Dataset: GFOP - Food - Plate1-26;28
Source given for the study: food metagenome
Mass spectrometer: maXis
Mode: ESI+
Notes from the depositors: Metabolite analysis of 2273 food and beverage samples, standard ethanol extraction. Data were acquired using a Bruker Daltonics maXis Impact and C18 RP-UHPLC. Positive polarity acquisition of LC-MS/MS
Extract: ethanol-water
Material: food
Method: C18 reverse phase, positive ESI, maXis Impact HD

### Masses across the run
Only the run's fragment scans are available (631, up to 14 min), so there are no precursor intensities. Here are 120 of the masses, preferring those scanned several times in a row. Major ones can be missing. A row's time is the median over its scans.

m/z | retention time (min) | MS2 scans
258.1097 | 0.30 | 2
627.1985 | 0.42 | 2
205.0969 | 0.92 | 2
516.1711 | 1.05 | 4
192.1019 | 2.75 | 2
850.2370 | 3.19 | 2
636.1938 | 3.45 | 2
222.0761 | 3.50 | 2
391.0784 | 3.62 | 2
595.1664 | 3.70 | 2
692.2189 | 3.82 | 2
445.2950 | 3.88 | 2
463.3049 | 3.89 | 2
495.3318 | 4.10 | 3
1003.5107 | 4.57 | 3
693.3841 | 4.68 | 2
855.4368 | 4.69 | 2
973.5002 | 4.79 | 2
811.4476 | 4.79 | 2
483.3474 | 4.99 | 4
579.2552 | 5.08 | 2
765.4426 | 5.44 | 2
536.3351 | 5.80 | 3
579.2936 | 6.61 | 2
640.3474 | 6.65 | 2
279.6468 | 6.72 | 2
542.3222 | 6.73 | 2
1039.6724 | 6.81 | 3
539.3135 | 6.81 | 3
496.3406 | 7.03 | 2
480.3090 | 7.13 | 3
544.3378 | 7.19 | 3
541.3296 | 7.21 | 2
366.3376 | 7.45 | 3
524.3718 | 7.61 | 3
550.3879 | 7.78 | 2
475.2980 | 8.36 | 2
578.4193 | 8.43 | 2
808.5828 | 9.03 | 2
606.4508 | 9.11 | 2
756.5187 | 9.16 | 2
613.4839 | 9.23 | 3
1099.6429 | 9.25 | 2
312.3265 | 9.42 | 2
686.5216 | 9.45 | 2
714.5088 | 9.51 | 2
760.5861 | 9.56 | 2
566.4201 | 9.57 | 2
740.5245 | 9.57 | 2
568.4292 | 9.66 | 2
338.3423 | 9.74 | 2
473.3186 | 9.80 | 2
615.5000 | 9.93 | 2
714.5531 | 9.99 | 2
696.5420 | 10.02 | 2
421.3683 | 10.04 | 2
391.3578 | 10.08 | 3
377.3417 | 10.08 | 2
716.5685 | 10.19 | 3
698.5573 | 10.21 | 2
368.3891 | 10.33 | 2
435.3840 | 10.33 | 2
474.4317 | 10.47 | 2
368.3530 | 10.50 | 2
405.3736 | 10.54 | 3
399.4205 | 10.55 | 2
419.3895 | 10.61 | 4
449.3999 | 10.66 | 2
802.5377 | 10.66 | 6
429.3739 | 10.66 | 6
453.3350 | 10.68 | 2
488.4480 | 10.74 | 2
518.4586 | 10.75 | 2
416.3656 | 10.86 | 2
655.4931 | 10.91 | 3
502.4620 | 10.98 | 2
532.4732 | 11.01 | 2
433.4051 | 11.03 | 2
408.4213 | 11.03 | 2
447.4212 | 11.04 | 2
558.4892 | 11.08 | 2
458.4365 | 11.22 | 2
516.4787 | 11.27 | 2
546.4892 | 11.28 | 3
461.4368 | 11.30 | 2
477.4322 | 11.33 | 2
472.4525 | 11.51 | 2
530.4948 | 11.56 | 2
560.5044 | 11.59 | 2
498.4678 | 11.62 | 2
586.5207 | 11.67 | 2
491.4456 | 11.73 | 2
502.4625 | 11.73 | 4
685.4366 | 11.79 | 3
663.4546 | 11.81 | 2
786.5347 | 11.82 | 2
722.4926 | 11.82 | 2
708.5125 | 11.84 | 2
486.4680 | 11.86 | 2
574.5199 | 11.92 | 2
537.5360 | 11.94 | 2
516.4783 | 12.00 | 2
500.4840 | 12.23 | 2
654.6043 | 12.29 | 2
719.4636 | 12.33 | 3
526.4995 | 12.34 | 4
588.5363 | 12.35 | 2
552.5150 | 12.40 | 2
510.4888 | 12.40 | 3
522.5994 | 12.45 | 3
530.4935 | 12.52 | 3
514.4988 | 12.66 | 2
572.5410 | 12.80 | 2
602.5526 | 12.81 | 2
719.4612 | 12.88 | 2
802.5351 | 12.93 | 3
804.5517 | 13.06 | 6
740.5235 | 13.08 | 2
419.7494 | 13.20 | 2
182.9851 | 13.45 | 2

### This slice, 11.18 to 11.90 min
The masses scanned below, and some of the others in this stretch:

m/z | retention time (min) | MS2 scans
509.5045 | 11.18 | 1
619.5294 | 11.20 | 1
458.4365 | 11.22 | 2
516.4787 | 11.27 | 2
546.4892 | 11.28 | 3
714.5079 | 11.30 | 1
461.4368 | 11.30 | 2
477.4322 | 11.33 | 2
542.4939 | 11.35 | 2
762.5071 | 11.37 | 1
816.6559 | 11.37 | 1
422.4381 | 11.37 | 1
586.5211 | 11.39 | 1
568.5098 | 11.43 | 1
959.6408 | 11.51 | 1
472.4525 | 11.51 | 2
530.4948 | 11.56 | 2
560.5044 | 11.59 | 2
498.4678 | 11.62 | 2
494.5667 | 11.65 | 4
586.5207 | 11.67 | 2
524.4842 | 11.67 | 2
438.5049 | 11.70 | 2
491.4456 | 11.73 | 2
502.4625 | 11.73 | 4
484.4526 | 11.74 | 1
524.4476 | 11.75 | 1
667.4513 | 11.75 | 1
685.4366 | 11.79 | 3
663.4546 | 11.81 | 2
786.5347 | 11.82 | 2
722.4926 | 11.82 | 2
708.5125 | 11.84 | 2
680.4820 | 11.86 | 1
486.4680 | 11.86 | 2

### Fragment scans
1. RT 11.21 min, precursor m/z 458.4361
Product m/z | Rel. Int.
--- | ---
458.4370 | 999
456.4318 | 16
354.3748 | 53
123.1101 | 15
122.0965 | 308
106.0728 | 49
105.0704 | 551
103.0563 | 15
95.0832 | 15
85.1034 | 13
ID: Likely formula C31H55NO ([M+H]+, ion C31H56NO+). Class: Fatty Acyls.
Ranked candidates for C31H55NO [M+H]+: CCCCCCCCCCCCCCCCCCCCCCC(=O)NCCc1ccccc1 (in silico), p=0.17; other, p=0.83
Fragment ions: 105.0704 C8H9+; 122.0965 C8H12N+; 354.3748 C23H48NO+

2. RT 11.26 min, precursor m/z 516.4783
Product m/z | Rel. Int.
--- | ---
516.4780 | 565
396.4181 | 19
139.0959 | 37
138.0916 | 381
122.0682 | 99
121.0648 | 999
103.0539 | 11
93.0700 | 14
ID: Tentatively N-[2-(4-hydroxyphenyl)ethyl]hexacosanamide, CCCCCCCCCCCCCCCCCCCCCCCCCC(=O)NCCc1ccc(O)cc1 or a related isomer (C34H61NO2, [M+H]+). Class: Phenols.
Fragment ions: 121.0648 C8H9O+; 138.0916 C8H12NO+; 516.4780 precursor

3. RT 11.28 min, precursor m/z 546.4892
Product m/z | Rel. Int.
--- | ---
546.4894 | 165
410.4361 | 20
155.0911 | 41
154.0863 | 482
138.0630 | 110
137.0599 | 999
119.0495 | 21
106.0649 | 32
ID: [M+H]+ of C35H63NO3; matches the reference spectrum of CCCCCCCCCCCCCCCCCCCCCCCCCCC(=O)NCCc1ccc(O)c(O)c1. Chain, branch and double-bond positions are not determined.
Fragment ions: 119.0495 C8H7O+; 137.0599 C8H9O2+; 154.0863 C8H12NO2+; 410.4361 C27H56NO+; 546.4894 precursor

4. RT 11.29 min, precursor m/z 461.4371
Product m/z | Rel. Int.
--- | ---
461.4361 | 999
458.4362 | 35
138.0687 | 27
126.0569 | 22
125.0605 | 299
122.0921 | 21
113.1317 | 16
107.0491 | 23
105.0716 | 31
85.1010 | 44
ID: Formula candidates: C31H57O2+, score 0.70. Assuming C31H57O2+: assigned product ions: 125.0605 C7H9O2+, 113.1317 C8H17+, 107.0491 C7H7O+, 85.1010 C6H13+. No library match.

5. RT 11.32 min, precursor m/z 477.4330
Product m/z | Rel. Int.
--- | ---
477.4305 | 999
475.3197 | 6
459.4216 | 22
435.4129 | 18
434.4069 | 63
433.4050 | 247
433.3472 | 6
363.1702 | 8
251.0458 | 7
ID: Formula candidates: C31H57O3+, score 0.77. The first would be C31H56O3 as [M+H]+. Assuming C31H57O3+: fragments: 459.4216 C31H55O2+, 433.4050 C29H53O2+. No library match.

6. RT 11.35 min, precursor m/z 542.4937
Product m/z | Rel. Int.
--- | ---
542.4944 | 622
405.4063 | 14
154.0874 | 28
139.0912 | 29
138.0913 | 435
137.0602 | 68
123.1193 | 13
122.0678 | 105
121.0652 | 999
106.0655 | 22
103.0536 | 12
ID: Ion formula C36H64NO2+; adduct and structure open. Class: Phenols.
Fragment ions: 121.0652 C8H9O+; 137.0602 C8H9O2+; 138.0913 C8H12NO+; 542.4944 precursor

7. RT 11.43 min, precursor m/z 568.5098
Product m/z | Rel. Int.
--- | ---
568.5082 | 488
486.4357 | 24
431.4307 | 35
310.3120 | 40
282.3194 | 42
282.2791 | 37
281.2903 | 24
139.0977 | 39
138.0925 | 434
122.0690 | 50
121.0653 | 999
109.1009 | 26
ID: Tentative composition C36H67NNaO2+. Another ion of the same compound would help confirm this.
Fragment ions: 121.0653 C8H9O+; 310.3120 C20H40NO+; 568.5082 precursor

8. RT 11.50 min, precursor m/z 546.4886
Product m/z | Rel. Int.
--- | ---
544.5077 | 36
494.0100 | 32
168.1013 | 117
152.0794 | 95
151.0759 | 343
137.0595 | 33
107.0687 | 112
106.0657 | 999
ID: Likely formula C35H63NO3 ([M+H]+, ion C35H64NO3+). Class: Phenols.
Ranked candidates for C35H63NO3 [M+H]+: CCCCCCCCCCCCCCCCCCCCCCCCCCC(=O)NCCc1ccc(O)c(O)c1, p=0.23; CCCCCCCCCCCCCCCCCCCCCCCCCC(=O)NCCc1ccc(O)c(OC)c1 (in silico), p=0.13; other, p=0.64
Fragment ions: 106.0657 C7H8N+; 151.0759 C9H11O2+; 168.1013 C9H14NO2+

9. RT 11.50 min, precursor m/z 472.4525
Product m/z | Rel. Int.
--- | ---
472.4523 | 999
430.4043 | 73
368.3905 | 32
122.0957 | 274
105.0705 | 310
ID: Likely formula C32H57NO ([M+H]+, ion C32H58NO+). Class: Fatty Acyls.
Ranked candidates for C32H57NO [M+H]+: N-(2-phenylethyl) tetracosanamide, CCCCCCCCCCCCCCCCCCCCCCCC(=O)NCCc1ccccc1, p=0.50; other, p=0.50
Fragment ions: 105.0705 C8H9+; 122.0957 C8H12N+; 368.3905 C24H50NO+; 430.4043 C29H52NO+ loss of C3H6; 472.4523 precursor

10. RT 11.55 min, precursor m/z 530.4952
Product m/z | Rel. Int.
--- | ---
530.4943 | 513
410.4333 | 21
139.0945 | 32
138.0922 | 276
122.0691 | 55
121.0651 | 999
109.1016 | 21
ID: Tentatively N-[2-(4-hydroxyphenyl)ethyl]heptacosanamide, CCCCCCCCCCCCCCCCCCCCCCCCCCC(=O)NCCc1ccc(O)cc1 or a related isomer (C35H63NO2, [M+H]+).
Fragment ions: 121.0651 C8H9O+; 138.0922 C8H12NO+; 530.4943 precursor

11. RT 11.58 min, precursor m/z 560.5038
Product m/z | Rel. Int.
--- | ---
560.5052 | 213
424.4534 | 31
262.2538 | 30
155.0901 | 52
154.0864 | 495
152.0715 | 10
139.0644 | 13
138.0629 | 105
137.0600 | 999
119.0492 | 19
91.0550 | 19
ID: [M+H]+ of C36H65NO3; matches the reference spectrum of CCCCCCCCCCCCCCCCCCCCCCCCCCCC(=O)NCCc1ccc(O)c(O)c1. Chain isomers are possible.
Fragment ions: 91.0550 C7H7+; 119.0492 C8H7O+; 137.0600 C8H9O2+; 152.0715 C8H10NO2+; 154.0864 C8H12NO2+; 424.4534 C28H58NO+; 560.5052 precursor

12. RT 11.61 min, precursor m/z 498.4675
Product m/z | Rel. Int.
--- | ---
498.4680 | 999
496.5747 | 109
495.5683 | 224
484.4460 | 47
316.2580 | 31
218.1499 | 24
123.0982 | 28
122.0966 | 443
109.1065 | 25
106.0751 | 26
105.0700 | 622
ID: Small ions: 122.0966 C8H12N+, 105.0700 C8H9+. No confident formula. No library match.

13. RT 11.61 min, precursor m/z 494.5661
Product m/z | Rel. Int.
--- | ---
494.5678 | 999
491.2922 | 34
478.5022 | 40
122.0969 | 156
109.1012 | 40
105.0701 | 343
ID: Tentative composition C34H72N+.

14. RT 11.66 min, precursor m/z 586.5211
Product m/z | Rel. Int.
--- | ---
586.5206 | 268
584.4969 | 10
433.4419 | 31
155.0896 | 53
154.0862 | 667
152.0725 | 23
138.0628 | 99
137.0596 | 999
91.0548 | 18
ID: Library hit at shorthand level: FA 30:1 amide of dopamine | C38H67NO3 | [M+H]+. Compound class: N-acyl amide.
Fragment ions: 91.0548 C7H7+; 137.0596 C8H9O2+; 154.0862 C8H12NO2+; 433.4419 C30H57O+; 586.5206 precursor

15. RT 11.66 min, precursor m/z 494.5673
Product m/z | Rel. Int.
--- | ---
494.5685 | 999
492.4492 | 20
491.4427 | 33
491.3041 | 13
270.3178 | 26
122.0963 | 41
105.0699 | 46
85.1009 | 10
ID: Tentative composition C34H72N+.

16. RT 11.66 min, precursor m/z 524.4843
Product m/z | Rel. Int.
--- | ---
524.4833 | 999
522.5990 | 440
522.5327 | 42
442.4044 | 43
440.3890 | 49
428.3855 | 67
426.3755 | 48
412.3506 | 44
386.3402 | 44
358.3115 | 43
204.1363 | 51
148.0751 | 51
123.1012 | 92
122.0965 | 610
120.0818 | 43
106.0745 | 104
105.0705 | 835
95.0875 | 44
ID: Likely formula C36H61NO ([M+H]+, ion C36H62NO+).
Fragment ions: 105.0705 C8H9+; 120.0818 C8H10N+; 122.0965 C8H12N+; 148.0751 C9H10NO+; 358.3115 C24H40NO+; 440.3890 C30H50NO+ loss of C6H12; 442.4044 C30H52NO+ loss of C6H10; 524.4833 precursor

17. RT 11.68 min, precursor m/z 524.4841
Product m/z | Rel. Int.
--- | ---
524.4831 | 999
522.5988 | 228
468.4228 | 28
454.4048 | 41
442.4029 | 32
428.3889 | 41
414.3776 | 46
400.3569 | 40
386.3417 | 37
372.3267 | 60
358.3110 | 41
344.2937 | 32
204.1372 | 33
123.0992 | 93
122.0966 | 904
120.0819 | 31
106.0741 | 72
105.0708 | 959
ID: Likely formula C36H61NO ([M+H]+, ion C36H62NO+). Class: Fatty Acyls.
Fragment ions: 105.0708 C8H9+; 122.0966 C8H12N+; 358.3110 C24H40NO+; 372.3267 C25H42NO+; 400.3569 C27H46NO+; 428.3889 C29H50NO+ loss of C7H12; 454.4048 C31H52NO+ loss of C5H10; 524.4831 precursor

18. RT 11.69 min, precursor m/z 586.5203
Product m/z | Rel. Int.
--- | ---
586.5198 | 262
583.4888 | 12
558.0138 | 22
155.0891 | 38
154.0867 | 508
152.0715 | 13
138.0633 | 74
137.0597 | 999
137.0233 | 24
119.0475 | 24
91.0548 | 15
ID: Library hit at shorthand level: FA 30:1 amide of dopamine | C38H67NO3 | [M+H]+.
Fragment ions: 91.0548 C7H7+; 137.0597 C8H9O2+; 152.0715 C8H10NO2+; 154.0867 C8H12NO2+; 586.5198 precursor

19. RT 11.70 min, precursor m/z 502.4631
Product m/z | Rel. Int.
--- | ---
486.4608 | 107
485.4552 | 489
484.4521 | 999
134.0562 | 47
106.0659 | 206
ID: Likely formula C33H59NO2 ([M+H]+, ion C33H60NO2+).
Fragment ions: 106.0659 C7H8N+; 484.4521 C33H58NO+ loss of H2O

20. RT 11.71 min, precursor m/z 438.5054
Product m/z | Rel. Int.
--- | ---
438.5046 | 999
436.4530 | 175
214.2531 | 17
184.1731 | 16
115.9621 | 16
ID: Tentative composition C30H64N+. This scan alone may not settle the call.

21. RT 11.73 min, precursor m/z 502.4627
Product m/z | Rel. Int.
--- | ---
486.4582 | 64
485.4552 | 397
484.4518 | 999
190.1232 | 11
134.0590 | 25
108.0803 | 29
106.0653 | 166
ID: Likely formula C33H59NO2 ([M+H]+, ion C33H60NO2+).
Fragment ions: 106.0653 C7H8N+; 484.4518 C33H58NO+ loss of H2O

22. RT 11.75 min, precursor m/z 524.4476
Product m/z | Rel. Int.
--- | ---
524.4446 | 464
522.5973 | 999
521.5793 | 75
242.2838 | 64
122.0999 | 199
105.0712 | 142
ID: Ion formula C33H59NNaO2+; adduct and structure open. Another ion of the same compound would help confirm this. Much of the strong signal is not assigned to this ion.

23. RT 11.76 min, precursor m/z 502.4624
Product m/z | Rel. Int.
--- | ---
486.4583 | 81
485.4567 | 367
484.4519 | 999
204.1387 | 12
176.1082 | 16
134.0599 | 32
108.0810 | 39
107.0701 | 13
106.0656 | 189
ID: Likely formula C33H59NO2 ([M+H]+, ion C33H60NO2+).
Fragment ions: 106.0656 C7H8N+; 484.4519 C33H58NO+ loss of H2O

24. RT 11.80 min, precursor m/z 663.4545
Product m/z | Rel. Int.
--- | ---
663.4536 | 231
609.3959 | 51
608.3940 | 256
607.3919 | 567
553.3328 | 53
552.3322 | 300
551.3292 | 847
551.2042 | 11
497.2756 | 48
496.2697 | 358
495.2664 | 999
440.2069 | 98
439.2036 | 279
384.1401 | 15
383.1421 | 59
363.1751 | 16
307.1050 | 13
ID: Level 2: Tris(2,4-di-tert-butylphenyl)phosphate | C42H63O4P | [M+H]+ | CC(C)(C)c1ccc(OP(=O)(Oc2ccc(C(C)(C)C)cc2C(C)(C)C)Oc2ccc(C(C)(C)C)cc2C(C)(C)C)c(C(C)(C)C)c1. Compound class: Organic acids and derivatives / Organic phosphoric acids and derivatives.
Fragment ions: 383.1421 C22H24O4P+; 439.2036 C26H32O4P+; 495.2664 C30H40O4P+; 551.3292 C34H48O4P+; 607.3919 C38H56O4P+ loss of C4H8; 663.4536 precursor

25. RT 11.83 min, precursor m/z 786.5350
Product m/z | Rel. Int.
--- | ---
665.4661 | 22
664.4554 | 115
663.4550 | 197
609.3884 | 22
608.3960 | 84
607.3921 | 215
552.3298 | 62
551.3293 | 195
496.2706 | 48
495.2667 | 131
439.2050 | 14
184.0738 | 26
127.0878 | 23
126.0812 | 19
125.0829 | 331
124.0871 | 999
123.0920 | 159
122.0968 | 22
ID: Small ions: 124.0871 C6H10N3+, 123.0920 C7H11N2+. No confident formula. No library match.

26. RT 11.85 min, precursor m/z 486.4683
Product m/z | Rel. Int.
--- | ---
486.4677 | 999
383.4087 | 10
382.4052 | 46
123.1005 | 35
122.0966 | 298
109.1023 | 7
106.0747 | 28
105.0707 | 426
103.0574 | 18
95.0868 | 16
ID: Likely formula C33H59NO ([M+H]+, ion C33H60NO+). Class: Fatty Acyls.
Ranked candidates for C33H59NO [M+H]+: CCCCCCCCCCCCCCCCCCCCCCCCC(=O)NCCc1ccccc1 (in silico), p=0.14; other, p=0.86
Fragment ions: 105.0707 C8H9+; 122.0966 C8H12N+; 382.4052 C25H52NO+; 486.4677 precursor

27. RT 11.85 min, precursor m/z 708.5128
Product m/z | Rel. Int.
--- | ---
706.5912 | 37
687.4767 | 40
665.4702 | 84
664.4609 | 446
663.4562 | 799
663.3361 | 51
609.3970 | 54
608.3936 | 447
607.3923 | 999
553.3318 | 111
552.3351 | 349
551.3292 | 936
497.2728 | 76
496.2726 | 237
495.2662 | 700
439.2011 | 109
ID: Neutral losses: C2H7N to 663.4562. Formula candidates: C44H71NO4P+, score 0.09. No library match.

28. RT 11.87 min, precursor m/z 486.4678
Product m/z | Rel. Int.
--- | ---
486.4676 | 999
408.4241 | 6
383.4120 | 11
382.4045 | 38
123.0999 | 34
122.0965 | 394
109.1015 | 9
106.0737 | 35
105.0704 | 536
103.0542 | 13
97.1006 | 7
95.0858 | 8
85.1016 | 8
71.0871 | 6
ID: Likely formula C33H59NO ([M+H]+, ion C33H60NO+). Class: Fatty Acyls.
Ranked candidates for C33H59NO [M+H]+: CCCCCCCCCCCCCCCCCCCCCCCCC(=O)NCCc1ccccc1 (in silico), p=0.14; other, p=0.86
Fragment ions: 105.0704 C8H9+; 122.0965 C8H12N+; 382.4045 C25H52NO+; 486.4676 precursor

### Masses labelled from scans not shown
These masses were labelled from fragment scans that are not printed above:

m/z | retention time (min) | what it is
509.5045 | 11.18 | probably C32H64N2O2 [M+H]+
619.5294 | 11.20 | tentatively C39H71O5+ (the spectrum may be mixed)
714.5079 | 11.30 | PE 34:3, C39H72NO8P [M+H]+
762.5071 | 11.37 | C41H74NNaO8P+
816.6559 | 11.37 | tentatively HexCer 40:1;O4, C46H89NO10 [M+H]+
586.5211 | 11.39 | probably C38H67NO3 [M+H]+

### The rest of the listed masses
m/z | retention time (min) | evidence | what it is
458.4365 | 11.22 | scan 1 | probably C31H55NO [M+H]+
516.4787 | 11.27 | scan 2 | tentatively N-[2-(4-hydroxyphenyl)ethyl]hexacosanamide or an isomer, C34H61NO2 [M+H]+
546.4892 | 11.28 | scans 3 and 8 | putatively CCCCCCCCCCCCCCCCCCCCCCCCCCC(=O)NCCc1ccc(O)c(O)c1 or an isomer, C35H63NO3 [M+H]+
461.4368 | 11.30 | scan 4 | not assigned
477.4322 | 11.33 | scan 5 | not assigned
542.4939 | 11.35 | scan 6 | C36H64NO2+
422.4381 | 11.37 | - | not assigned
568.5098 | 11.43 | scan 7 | tentatively C36H67NNaO2+
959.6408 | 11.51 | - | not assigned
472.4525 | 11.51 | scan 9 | probably C32H57NO [M+H]+
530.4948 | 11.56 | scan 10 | tentatively N-[2-(4-hydroxyphenyl)ethyl]heptacosanamide or an isomer, C35H63NO2 [M+H]+
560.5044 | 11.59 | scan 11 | putatively CCCCCCCCCCCCCCCCCCCCCCCCCCCC(=O)NCCc1ccc(O)c(O)c1 or an isomer, C36H65NO3 [M+H]+
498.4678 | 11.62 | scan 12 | not assigned
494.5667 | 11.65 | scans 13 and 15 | tentatively C34H72N+
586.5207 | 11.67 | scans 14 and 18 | putatively FA 30:1 amide of dopamine, C38H67NO3 [M+H]+
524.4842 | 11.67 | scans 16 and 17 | probably C36H61NO [M+H]+
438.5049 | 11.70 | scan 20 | tentatively C30H64N+
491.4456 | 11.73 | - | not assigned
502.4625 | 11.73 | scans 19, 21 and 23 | probably C33H59NO2 [M+H]+
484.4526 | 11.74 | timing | probably [M+H-H2O]+ of the molecule that gives 502.4625 (C33H59NO2)
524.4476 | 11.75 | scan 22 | probably C33H59NNaO2+ (the spectrum may be mixed)
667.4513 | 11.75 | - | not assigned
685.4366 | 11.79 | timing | probably [M+Na]+ of the molecule that gives 663.4546 (putatively Tris(2,4-di-tert-butylphenyl)phosphate), usually a lab contaminant
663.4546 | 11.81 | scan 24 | putatively Tris(2,4-di-tert-butylphenyl)phosphate, C42H63O4P [M+H]+, usually a lab contaminant
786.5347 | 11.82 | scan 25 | not assigned
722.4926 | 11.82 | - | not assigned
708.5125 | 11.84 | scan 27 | not assigned
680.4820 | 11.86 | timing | probably [M+NH4]+ of the molecule that gives 663.4546 (putatively Tris(2,4-di-tert-butylphenyl)phosphate), usually a lab contaminant
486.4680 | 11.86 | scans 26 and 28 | probably C33H59NO [M+H]+

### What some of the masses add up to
- At 11.73 min, 2 masses probably come from one molecule, C33H59NO2: 502.4625 [M+H]+ and 484.4526 [M+H-H2O]+.
- At 11.81 min, 3 masses probably come from one molecule, putatively Tris(2,4-di-tert-butylphenyl)phosphate (C42H63O4P), usually a lab contaminant: 663.4546 [M+H]+, 685.4366 [M+Na]+ and 680.4820 [M+NH4]+.